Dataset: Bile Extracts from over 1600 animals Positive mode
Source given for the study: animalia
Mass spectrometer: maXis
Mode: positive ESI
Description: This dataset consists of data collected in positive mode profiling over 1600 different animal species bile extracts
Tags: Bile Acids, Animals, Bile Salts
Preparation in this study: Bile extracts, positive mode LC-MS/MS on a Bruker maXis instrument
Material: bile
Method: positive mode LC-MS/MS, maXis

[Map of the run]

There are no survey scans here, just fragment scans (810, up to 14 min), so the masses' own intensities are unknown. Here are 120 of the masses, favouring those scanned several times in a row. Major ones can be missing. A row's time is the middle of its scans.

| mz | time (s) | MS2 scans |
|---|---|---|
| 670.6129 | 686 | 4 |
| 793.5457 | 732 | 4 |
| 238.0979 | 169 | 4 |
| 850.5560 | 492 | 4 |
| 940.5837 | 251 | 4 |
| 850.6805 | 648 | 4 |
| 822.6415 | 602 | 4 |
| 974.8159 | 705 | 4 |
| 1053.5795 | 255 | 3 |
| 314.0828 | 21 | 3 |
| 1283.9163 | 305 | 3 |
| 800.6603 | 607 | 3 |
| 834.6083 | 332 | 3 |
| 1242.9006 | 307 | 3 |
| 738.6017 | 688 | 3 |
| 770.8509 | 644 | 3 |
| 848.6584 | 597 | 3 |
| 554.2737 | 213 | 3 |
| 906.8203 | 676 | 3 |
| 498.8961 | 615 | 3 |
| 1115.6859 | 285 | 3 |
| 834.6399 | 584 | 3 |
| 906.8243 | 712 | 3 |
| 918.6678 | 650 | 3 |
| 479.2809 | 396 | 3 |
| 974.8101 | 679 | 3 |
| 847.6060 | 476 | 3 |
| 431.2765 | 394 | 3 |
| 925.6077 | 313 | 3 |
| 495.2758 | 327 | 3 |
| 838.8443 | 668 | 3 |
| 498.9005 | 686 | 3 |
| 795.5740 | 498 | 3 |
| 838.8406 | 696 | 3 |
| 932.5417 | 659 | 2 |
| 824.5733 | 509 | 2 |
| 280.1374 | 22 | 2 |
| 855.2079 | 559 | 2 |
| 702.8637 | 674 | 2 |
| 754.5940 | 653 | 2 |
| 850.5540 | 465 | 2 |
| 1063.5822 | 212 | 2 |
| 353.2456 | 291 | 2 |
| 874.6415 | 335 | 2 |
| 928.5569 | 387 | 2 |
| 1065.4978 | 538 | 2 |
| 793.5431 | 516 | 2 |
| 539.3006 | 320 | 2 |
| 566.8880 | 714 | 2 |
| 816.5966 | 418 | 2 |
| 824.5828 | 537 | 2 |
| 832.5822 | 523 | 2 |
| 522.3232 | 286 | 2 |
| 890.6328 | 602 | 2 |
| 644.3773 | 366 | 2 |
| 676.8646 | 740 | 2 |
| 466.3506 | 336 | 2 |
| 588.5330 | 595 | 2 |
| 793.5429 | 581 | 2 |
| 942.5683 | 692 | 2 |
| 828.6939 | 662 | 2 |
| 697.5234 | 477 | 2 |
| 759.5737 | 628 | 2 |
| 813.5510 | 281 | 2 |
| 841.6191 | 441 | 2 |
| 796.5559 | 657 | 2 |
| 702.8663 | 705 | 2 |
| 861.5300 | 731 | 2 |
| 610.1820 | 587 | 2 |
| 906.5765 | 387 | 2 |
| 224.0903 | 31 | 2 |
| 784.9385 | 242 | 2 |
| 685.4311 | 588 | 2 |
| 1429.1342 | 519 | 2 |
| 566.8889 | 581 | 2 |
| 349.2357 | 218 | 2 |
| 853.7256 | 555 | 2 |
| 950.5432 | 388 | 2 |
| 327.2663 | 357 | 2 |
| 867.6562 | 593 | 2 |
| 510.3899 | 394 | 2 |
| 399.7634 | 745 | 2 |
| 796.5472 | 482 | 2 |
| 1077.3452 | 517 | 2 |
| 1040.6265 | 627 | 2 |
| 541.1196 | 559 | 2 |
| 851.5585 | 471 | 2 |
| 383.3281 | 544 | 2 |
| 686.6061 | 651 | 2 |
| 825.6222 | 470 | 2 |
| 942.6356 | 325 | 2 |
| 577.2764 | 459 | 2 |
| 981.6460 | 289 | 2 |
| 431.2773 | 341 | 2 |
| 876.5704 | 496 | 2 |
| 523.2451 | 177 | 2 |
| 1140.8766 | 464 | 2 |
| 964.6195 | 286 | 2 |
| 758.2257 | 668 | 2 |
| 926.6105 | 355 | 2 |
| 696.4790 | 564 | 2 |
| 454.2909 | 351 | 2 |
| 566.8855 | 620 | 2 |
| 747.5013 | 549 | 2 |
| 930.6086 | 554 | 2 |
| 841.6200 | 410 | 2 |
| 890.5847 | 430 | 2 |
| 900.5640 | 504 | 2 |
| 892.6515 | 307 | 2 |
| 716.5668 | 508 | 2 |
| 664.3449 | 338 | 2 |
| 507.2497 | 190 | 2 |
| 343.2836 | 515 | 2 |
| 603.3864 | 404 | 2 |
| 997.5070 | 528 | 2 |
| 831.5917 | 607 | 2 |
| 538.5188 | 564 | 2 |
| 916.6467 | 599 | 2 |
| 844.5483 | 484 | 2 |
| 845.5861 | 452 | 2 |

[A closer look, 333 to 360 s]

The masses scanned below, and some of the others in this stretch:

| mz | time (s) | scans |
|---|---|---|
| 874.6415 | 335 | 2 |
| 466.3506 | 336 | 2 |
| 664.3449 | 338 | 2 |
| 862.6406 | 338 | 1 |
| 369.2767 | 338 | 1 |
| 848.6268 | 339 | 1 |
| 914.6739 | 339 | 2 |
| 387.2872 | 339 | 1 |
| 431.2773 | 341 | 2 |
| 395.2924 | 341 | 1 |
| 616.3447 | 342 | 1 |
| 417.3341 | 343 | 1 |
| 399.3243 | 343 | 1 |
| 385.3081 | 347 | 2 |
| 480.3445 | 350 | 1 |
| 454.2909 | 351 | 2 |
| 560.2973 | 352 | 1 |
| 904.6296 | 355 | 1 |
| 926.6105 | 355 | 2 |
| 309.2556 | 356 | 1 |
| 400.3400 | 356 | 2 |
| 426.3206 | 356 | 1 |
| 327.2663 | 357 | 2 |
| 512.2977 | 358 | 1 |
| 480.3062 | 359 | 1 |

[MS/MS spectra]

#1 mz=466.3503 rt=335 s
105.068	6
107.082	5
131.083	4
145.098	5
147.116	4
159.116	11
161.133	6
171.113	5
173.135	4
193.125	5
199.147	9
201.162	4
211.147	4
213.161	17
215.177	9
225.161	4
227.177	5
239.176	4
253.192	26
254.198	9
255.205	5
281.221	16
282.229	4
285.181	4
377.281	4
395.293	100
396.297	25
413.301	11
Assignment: C27H48NO5+; most likely C27H44O5 as [M+NH4]+. No structure assigned. A better scan would help confirm this.
Annotated peaks: 105.068 C8H9+; 131.083 C10H11+; 147.116 C11H15+; 159.116 C12H15+; 161.133 C12H17+; 199.147 C15H19+; 201.162 C15H21+; 213.161 C16H21+; 215.177 C16H23+; 225.161 C17H21+; 227.177 C17H23+; 239.176 C18H23+; 253.192 C19H25+; 395.293 C27H39O2+; 413.301 C27H41O3+ loss of 2 H2O + NH3
Structure candidates for C27H44O5 [M+NH4]+, most likely first: CC(CCC(O)C(C)C(=O)O)C1CCC2C3C(O)C=C4CC(O)CCC4(C)C3CCC12C (0.08); CC(=CCCC(C)C1CCC2C3C(O)CC4CC(O)CCC4(C)C3CC(O)C12C)C(=O)O (0.04); not listed (0.88)

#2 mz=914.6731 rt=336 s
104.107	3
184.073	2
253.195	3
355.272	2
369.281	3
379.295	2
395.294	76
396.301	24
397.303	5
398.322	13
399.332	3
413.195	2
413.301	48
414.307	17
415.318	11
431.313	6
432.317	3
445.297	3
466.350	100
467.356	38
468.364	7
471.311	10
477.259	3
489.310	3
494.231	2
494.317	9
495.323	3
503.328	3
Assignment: Appears at about the same time as scan 1, and together they fit one molecule, C27H44O5, as [M+NH4]+ there and [2M+NH4]+ here. So this ion is probably C54H92NO10+.
Annotated peaks: 395.294 C27H39O2+; 398.322 C23H44NO4+; 413.301 C27H41O3+; 415.318 C27H43O3+; 431.313 C27H43O4+; 466.350 C27H48NO5+; 467.356 C24H51O8+

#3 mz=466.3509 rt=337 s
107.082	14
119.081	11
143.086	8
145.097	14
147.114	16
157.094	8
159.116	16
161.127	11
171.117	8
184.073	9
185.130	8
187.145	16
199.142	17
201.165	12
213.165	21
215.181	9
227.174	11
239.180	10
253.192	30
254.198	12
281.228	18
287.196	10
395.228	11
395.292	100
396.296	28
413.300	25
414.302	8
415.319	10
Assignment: C27H48NO5+; most likely C27H44O5 as [M+NH4]+. No structure assigned.

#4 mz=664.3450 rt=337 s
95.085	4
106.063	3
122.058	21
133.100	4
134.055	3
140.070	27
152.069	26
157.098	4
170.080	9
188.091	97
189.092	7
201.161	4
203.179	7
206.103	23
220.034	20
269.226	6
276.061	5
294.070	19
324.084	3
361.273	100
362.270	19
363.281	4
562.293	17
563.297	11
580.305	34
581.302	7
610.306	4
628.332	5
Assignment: C31H55NO12P+; most likely C31H54NO12P as [M+H]+. No structure assigned.
Annotated peaks: 122.058 C7H8NO+; 133.100 C10H13+; 140.070 C7H10NO2+; 152.069 C8H10NO2+; 170.080 C8H12NO3+; 188.091 C8H14NO4+; 201.161 C15H21+; 203.179 C15H23+; 206.103 C8H16NO5+; 220.034 C7H11NO5P+; 269.226 C20H29+; 276.061 C10H15NO6P+; 361.273 C23H37O3+; 563.297 C27H48O10P+; 581.302 C27H50O11P+ loss of C4H5NO; 610.306 C31H49NO9P+ loss of 3 H2O
Structure candidates for C31H54NO12P [M+H]+, most likely first: CCCCCC=CCC=CCC=CCC=CCCCC(=O)OC(CO)COP(=O)(O)OCCNCC1(O)OCC(O)C(O)C1O (in silico) (0.16); CCCCCC=CCC=CCC=CCC=CCCCC(=O)OCC(O)COP(=O)(O)OCCNCC1(O)OCC(O)C(O)C1O (in silico) (0.05); not listed (0.79)

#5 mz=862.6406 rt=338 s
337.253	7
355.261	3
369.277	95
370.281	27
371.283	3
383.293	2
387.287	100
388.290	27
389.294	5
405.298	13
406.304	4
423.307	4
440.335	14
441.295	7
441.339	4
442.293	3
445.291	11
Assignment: Ion formula probably C50H88NO10+. Another ion of the same compound would help confirm this.
Annotated peaks: 369.277 C25H37O2+; 387.287 C25H39O3+; 405.298 C25H41O4+; 440.335 C25H46NO5+; 441.295 C28H41O4+; 445.291 C27H41O5+

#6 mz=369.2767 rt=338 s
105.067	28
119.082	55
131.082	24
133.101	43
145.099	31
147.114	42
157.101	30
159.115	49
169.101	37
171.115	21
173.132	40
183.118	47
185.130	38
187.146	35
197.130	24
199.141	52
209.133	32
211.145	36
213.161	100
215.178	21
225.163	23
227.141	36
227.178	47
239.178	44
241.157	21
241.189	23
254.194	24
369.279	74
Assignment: The ion is C25H37O2+.
Annotated peaks: 133.101 C10H13+; 145.099 C11H13+; 157.101 C12H13+; 159.115 C12H15+; 169.101 C13H13+; 171.115 C13H15+; 173.132 C13H17+; 185.130 C14H17+; 187.146 C14H19+; 197.130 C15H17+; 209.133 C16H17+; 211.145 C16H19+; 213.161 C16H21+; 215.178 C16H23+; 225.163 C17H21+; 227.141 C16H19O+; 227.178 C17H23+; 239.178 C18H23+; 241.157 C17H21O+; 369.279 C25H37O2+ (precursor)

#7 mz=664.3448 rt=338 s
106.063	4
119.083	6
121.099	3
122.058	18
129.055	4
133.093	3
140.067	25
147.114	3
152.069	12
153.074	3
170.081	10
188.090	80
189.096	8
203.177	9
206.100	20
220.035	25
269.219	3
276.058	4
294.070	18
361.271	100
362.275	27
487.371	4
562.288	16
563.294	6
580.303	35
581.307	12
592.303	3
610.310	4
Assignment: C31H55NO12P+; most likely C31H54NO12P as [M+H]+. No structure assigned.
Annotated peaks: 122.058 C7H8NO+; 129.055 C6H9O3+; 152.069 C8H10NO2+; 170.081 C8H12NO3+; 188.090 C8H14NO4+; 203.177 C15H23+; 206.100 C8H16NO5+; 220.035 C7H11NO5P+; 294.070 C10H17NO7P+; 361.271 C23H37O3+; 563.294 C27H48O10P+; 610.310 C31H49NO9P+ loss of 3 H2O
Structure candidates for C31H54NO12P [M+H]+, most likely first: CCCCCC=CCC=CCC=CCC=CCCCC(=O)OC(CO)COP(=O)(O)OCCNCC1(O)OCC(O)C(O)C1O (in silico) (0.13); CCCCCC=CCC=CCC=CCC=CCCCC(=O)OCC(O)COP(=O)(O)OCCNCC1(O)OCC(O)C(O)C1O (in silico) (0.06); not listed (0.81)

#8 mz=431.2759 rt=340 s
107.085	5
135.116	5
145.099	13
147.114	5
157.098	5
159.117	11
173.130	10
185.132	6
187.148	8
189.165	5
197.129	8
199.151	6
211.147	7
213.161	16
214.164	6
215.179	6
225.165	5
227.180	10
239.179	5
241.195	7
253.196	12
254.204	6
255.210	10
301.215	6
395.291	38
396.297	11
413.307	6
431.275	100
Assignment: Ion formula probably C24H40NaO5+. Another ion of the same compound would help confirm this.
Annotated peaks: 107.085 C8H11+; 135.116 C10H15+; 159.117 C12H15+; 185.132 C14H17+; 187.148 C14H19+; 211.147 C16H19+; 215.179 C16H23+; 227.180 C17H23+; 241.195 C18H25+; 255.210 C19H27+; 431.275 C24H40NaO5+ (precursor)

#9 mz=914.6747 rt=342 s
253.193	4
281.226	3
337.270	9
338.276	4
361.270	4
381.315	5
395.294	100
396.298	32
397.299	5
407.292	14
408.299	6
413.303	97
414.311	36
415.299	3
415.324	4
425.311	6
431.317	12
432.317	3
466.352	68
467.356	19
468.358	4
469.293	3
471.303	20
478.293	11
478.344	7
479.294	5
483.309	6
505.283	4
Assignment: Appears at about the same time as scan 1, and the two masses fit one molecule, C27H44O5, as [M+NH4]+ there and [2M+NH4]+ here. That would make the ion C54H92NO10+.
Annotated peaks: 337.270 C21H37O3+; 361.270 C23H37O3+; 381.315 C27H41O+; 395.294 C27H39O2+; 407.292 C28H39O2+; 413.303 C27H41O3+; 425.311 C21H45O8+; 466.352 C27H48NO5+; 471.303 C36H39+; 478.293 C30H40NO4+; 478.344 C35H44N+

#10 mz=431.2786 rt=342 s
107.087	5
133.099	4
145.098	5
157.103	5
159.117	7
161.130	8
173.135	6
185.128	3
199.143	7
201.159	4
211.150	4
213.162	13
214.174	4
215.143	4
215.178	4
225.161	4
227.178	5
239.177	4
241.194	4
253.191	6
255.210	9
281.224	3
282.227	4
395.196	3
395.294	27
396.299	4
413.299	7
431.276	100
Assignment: Ion formula probably C24H40NaO5+. Another ion of the same compound would help confirm this.
Annotated peaks: 159.117 C12H15+; 215.143 C15H19O+; 227.178 C17H23+; 255.210 C19H27+; 431.276 C24H40NaO5+ (precursor)

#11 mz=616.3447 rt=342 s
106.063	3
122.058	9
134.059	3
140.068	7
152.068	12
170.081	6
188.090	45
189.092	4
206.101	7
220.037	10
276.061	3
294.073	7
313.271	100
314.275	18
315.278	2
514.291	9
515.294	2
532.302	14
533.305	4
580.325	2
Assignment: C27H55NO12P+; most likely C27H54NO12P as [M+H]+. No structure assigned.
Annotated peaks: 122.058 C7H8NO+; 140.068 C7H10NO2+; 152.068 C8H10NO2+; 170.081 C8H12NO3+; 188.090 C8H14NO4+; 206.101 C8H16NO5+; 313.271 C19H37O3+; 514.291 C26H45NO7P+; 532.302 C26H47NO8P+
Structure candidates for C27H54NO12P [M+H]+, most likely first: CCCCCCCCCCCCCCCC(=O)OCC(O)COP(=O)(O)OCCNCC1(O)OCC(O)C(O)C1O (0.41); CCCCCCCCCCCCCCCC(=O)OC(CO)COP(=O)(O)OCCNCC1(O)OCC(O)C(O)C1O (0.13); not listed (0.46)

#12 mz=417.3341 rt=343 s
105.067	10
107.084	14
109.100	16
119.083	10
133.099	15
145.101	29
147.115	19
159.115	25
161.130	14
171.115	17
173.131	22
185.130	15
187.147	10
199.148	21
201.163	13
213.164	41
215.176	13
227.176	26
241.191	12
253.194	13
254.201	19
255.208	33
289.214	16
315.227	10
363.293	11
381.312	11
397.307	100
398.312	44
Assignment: The ion is C27H45O3+.
Annotated peaks: 107.084 C8H11+; 109.100 C8H13+; 133.099 C10H13+; 145.101 C11H13+; 147.115 C11H15+; 159.115 C12H15+; 171.115 C13H15+; 173.131 C13H17+; 185.130 C14H17+; 187.147 C14H19+; 199.148 C15H19+; 201.163 C15H21+; 213.164 C16H21+; 215.176 C16H23+; 255.208 C19H27+; 289.214 C19H29O2+; 315.227 C21H31O2+; 381.312 C27H41O+ loss of 2 H2O

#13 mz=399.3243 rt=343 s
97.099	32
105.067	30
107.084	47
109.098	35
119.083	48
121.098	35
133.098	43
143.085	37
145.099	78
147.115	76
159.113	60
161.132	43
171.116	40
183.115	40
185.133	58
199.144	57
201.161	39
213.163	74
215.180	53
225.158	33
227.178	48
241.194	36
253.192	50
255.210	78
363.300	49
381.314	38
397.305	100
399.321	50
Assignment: Ion formula probably C27H43O2+.
Annotated peaks: 97.099 C7H13+; 107.084 C8H11+; 119.083 C9H11+; 143.085 C11H11+; 145.099 C11H13+; 147.115 C11H15+; 161.132 C12H17+; 171.116 C13H15+; 183.115 C14H15+; 185.133 C14H17+; 201.161 C15H21+; 213.163 C16H21+; 215.180 C16H23+; 227.178 C17H23+; 241.194 C18H25+; 253.192 C19H25+; 255.210 C19H27+; 363.300 C27H39+ loss of 2 H2O; 381.314 C27H41O+ loss of H2O; 399.321 C27H43O2+ (precursor)

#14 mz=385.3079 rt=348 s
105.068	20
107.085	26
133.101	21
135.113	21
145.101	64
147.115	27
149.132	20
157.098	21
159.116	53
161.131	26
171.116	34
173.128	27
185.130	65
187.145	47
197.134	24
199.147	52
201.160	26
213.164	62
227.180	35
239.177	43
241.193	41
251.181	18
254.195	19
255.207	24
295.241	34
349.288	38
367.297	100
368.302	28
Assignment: C26H41O2+; most likely C26H44O4 as [M+H-2H2O]+. No structure assigned.
Annotated peaks: 107.085 C8H11+; 133.101 C10H13+; 145.101 C11H13+; 147.115 C11H15+; 149.132 C11H17+; 159.116 C12H15+; 161.131 C12H17+; 171.116 C13H15+; 185.130 C14H17+; 199.147 C15H19+; 213.164 C16H21+; 227.180 C17H23+; 239.177 C18H23+; 241.193 C18H25+; 255.207 C19H27+; 295.241 C22H31+ loss of C4H10O2; 349.288 C26H37+ loss of 2 H2O; 367.297 C26H39O+ loss of H2O
Structure candidates for C26H44O4 [M+H-2H2O]+, most likely first: CCC(=O)CCC(C)C1CCC2C3C(O)CC4CC(O)CCC4(C)C3CC(O)C12C (0.46); CC(=O)CCC(C)C1CCC2C3C(O)CC4(C)CC(O)CCC4(C)C3CC(O)C12C (0.05); not listed (0.49)

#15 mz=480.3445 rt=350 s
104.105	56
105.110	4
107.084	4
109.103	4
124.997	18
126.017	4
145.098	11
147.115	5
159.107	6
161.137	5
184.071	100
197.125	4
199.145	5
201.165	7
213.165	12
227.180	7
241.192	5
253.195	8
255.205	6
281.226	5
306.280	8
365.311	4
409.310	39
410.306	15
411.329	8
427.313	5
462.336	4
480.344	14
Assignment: Tentatively the lipid LPC O-16:1 (C24H50NO6P, [M+H]+).
Annotated peaks: 104.105 C5H14NO+; 107.084 C8H11+; 147.115 C11H15+; 184.071 C5H15NO4P+; 199.145 C15H19+; 227.180 C17H23+; 241.192 C18H25+; 253.195 C19H25+; 427.313 C21H48O6P+ loss of C3H3N; 480.344 C24H51NO6P+ (precursor)

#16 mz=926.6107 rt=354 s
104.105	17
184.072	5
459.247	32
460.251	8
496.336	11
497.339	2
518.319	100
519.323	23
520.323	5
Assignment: Ion formula probably C50H89NO12P+.
Annotated peaks: 104.105 C5H14NO+; 184.072 C5H15NO4P+; 518.319 C26H49NO7P+

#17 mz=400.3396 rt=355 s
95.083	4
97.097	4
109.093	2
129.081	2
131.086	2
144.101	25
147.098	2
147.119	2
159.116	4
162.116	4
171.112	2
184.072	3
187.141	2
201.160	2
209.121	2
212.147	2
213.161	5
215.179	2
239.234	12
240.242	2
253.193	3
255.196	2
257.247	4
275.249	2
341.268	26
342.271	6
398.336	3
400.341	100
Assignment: The ion is C23H46NO4+. Likely class: Fatty Acyls.
Annotated peaks: 131.086 C10H11+; 144.101 C7H14NO2+; 159.116 C12H15+; 213.161 C16H21+; 215.179 C16H23+; 239.234 C16H31O+; 255.196 C15H27O3+; 257.247 C16H33O2+; 341.268 C20H37O4+ loss of C3H9N

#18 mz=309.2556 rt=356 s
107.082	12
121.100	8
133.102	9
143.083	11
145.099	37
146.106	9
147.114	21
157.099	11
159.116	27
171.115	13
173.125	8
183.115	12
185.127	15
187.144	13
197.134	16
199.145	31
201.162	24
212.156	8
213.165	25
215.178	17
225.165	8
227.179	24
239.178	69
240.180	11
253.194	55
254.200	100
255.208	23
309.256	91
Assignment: Formula candidates: C23H33+ 0.71. If C23H33+: fragment formulas: 255.208 C19H27+, 253.194 C19H25+, 239.178 C18H23+, 227.179 C17H23+, 215.178 C16H23+, 201.162 C15H21+, 199.145 C15H19+, 183.115 C14H15+, 171.115 C13H15+, 159.116 C12H15+, 157.099 C12H13+, 145.099 C11H13+, 133.102 C10H13+, 121.100 C9H13+. Neutral losses: C4H8 to 253.194.

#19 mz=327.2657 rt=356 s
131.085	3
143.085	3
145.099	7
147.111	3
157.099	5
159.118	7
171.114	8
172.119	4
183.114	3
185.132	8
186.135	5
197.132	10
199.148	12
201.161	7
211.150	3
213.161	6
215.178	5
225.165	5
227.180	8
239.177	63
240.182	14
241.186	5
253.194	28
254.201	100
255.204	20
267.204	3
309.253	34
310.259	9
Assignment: Ion formula probably C23H35O+. The call may need more than this one scan.
Annotated peaks: 145.099 C11H13+; 157.099 C12H13+; 171.114 C13H15+; 185.132 C14H17+; 197.132 C15H17+; 199.148 C15H19+; 201.161 C15H21+; 213.161 C16H21+; 215.178 C16H23+; 225.165 C17H21+; 227.180 C17H23+; 239.177 C18H23+ loss of C5H12O; 253.194 C19H25+ loss of C4H10O; 309.253 C23H33+ loss of H2O
Structure candidates, most likely first: C=C1C=CCC23CCC4C(CCC5CC(O)CCC54C)C2CCC13 as [M+H]+ (0.13); C#CC(C)C1CCC2C3CC=C4CC(O)CCC4(C)C3CCC12C as [M+H]+ (0.05); C=C=CC(O)C1CCC2C3CCC4CC(O)CCC4(C)C3CCC12C as [M+H-H2O]+ (0.03); not listed (0.79)

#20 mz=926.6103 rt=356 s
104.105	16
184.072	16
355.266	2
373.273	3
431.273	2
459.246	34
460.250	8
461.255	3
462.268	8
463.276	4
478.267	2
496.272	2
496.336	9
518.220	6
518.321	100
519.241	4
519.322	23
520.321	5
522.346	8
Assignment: Ion formula probably C50H89NO12P+.
Annotated peaks: 104.105 C5H14NO+; 184.072 C5H15NO4P+; 462.268 C22H40NO9+; 518.321 C26H49NO7P+

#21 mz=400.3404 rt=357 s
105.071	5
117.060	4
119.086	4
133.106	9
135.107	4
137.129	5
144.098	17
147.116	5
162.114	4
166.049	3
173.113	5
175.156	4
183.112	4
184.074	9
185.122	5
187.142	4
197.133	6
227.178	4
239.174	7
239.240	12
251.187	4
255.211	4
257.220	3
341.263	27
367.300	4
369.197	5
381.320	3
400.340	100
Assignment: Small ions: 147.116 C11H15+.

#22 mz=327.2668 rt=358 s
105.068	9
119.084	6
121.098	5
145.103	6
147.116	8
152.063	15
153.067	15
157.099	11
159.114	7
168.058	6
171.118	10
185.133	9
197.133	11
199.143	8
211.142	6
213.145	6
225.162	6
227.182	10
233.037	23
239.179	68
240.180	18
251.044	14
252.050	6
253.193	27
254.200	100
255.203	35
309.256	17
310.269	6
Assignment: The ion is C23H35O+. A better scan would help confirm this.
Annotated peaks: 105.068 C8H9+; 119.084 C9H11+; 147.116 C11H15+; 153.067 C12H9+; 157.099 C12H13+; 185.133 C14H17+; 197.133 C15H17+; 225.162 C17H21+; 239.179 C18H23+ loss of C5H12O; 253.193 C19H25+ loss of C4H10O; 309.256 C23H33+ loss of H2O
Structure candidates, most likely first: CC(=O)C(C)C1CCC2C3CC=C4CC(O)CCC4(C)C3CCC12C as [M+H-H2O]+ (0.12); CC(=O)C(C)C1CCC2C3CCC4CC(O)CCC4(C)C3CC(O)C12C as [M+H-2H2O]+ (in silico) (0.10); C=C=CC(O)C1CCC2C3CCC4CC(O)CCC4(C)C3CCC12C as [M+H-H2O]+ (0.03); not listed (0.75)

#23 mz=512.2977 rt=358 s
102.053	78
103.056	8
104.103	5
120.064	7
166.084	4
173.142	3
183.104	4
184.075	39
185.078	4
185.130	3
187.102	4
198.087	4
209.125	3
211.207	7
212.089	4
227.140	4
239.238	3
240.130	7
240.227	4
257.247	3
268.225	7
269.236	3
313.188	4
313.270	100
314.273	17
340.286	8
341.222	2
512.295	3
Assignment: Ion formula probably C23H47NO9P+. A better scan would help confirm this.
Annotated peaks: 120.064 C4H10NO3+; 166.084 C9H12NO2+; 212.089 C10H14NO4+; 268.225 C16H30NO2+; 313.270 C19H37O3+; 512.295 C23H47NO9P+ (precursor)

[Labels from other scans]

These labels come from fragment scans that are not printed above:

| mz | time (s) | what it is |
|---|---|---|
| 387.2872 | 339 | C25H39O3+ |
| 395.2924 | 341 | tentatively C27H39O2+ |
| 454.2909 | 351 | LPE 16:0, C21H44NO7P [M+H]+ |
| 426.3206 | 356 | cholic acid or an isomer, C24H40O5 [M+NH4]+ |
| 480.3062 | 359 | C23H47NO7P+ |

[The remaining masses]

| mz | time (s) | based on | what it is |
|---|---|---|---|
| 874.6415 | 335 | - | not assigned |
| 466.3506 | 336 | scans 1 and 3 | probably C27H44O5 [M+NH4]+ |
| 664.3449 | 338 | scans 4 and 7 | probably C31H54NO12P [M+H]+ |
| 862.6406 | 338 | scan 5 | tentatively C50H88NO10+ |
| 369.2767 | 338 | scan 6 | C25H37O2+ |
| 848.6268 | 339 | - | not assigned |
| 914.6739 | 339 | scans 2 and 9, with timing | probably [2M+NH4]+ of the molecule that gives 466.3506 (C27H44O5) |
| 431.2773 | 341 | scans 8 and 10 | tentatively C24H40NaO5+ |
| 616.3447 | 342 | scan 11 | probably C27H54NO12P [M+H]+ |
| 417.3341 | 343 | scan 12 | C27H45O3+ |
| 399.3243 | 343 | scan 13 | tentatively C27H43O2+ |
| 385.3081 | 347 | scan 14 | probably C26H44O4 [M+H-2H2O]+ |
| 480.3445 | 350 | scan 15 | tentatively LPC O-16:1, C24H50NO6P [M+H]+ |
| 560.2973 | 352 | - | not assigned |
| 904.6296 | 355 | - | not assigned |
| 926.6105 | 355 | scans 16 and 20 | tentatively C50H89NO12P+ |
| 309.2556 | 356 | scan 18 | not assigned |
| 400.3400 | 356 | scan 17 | C23H46NO4+ |
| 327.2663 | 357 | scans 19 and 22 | tentatively C23H35O+ |
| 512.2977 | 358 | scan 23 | tentatively C23H47NO9P+ |

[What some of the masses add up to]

- At 336 s, 2 masses probably come from one molecule, C27H44O5: 466.3506 [M+NH4]+ and 914.6739 [2M+NH4]+.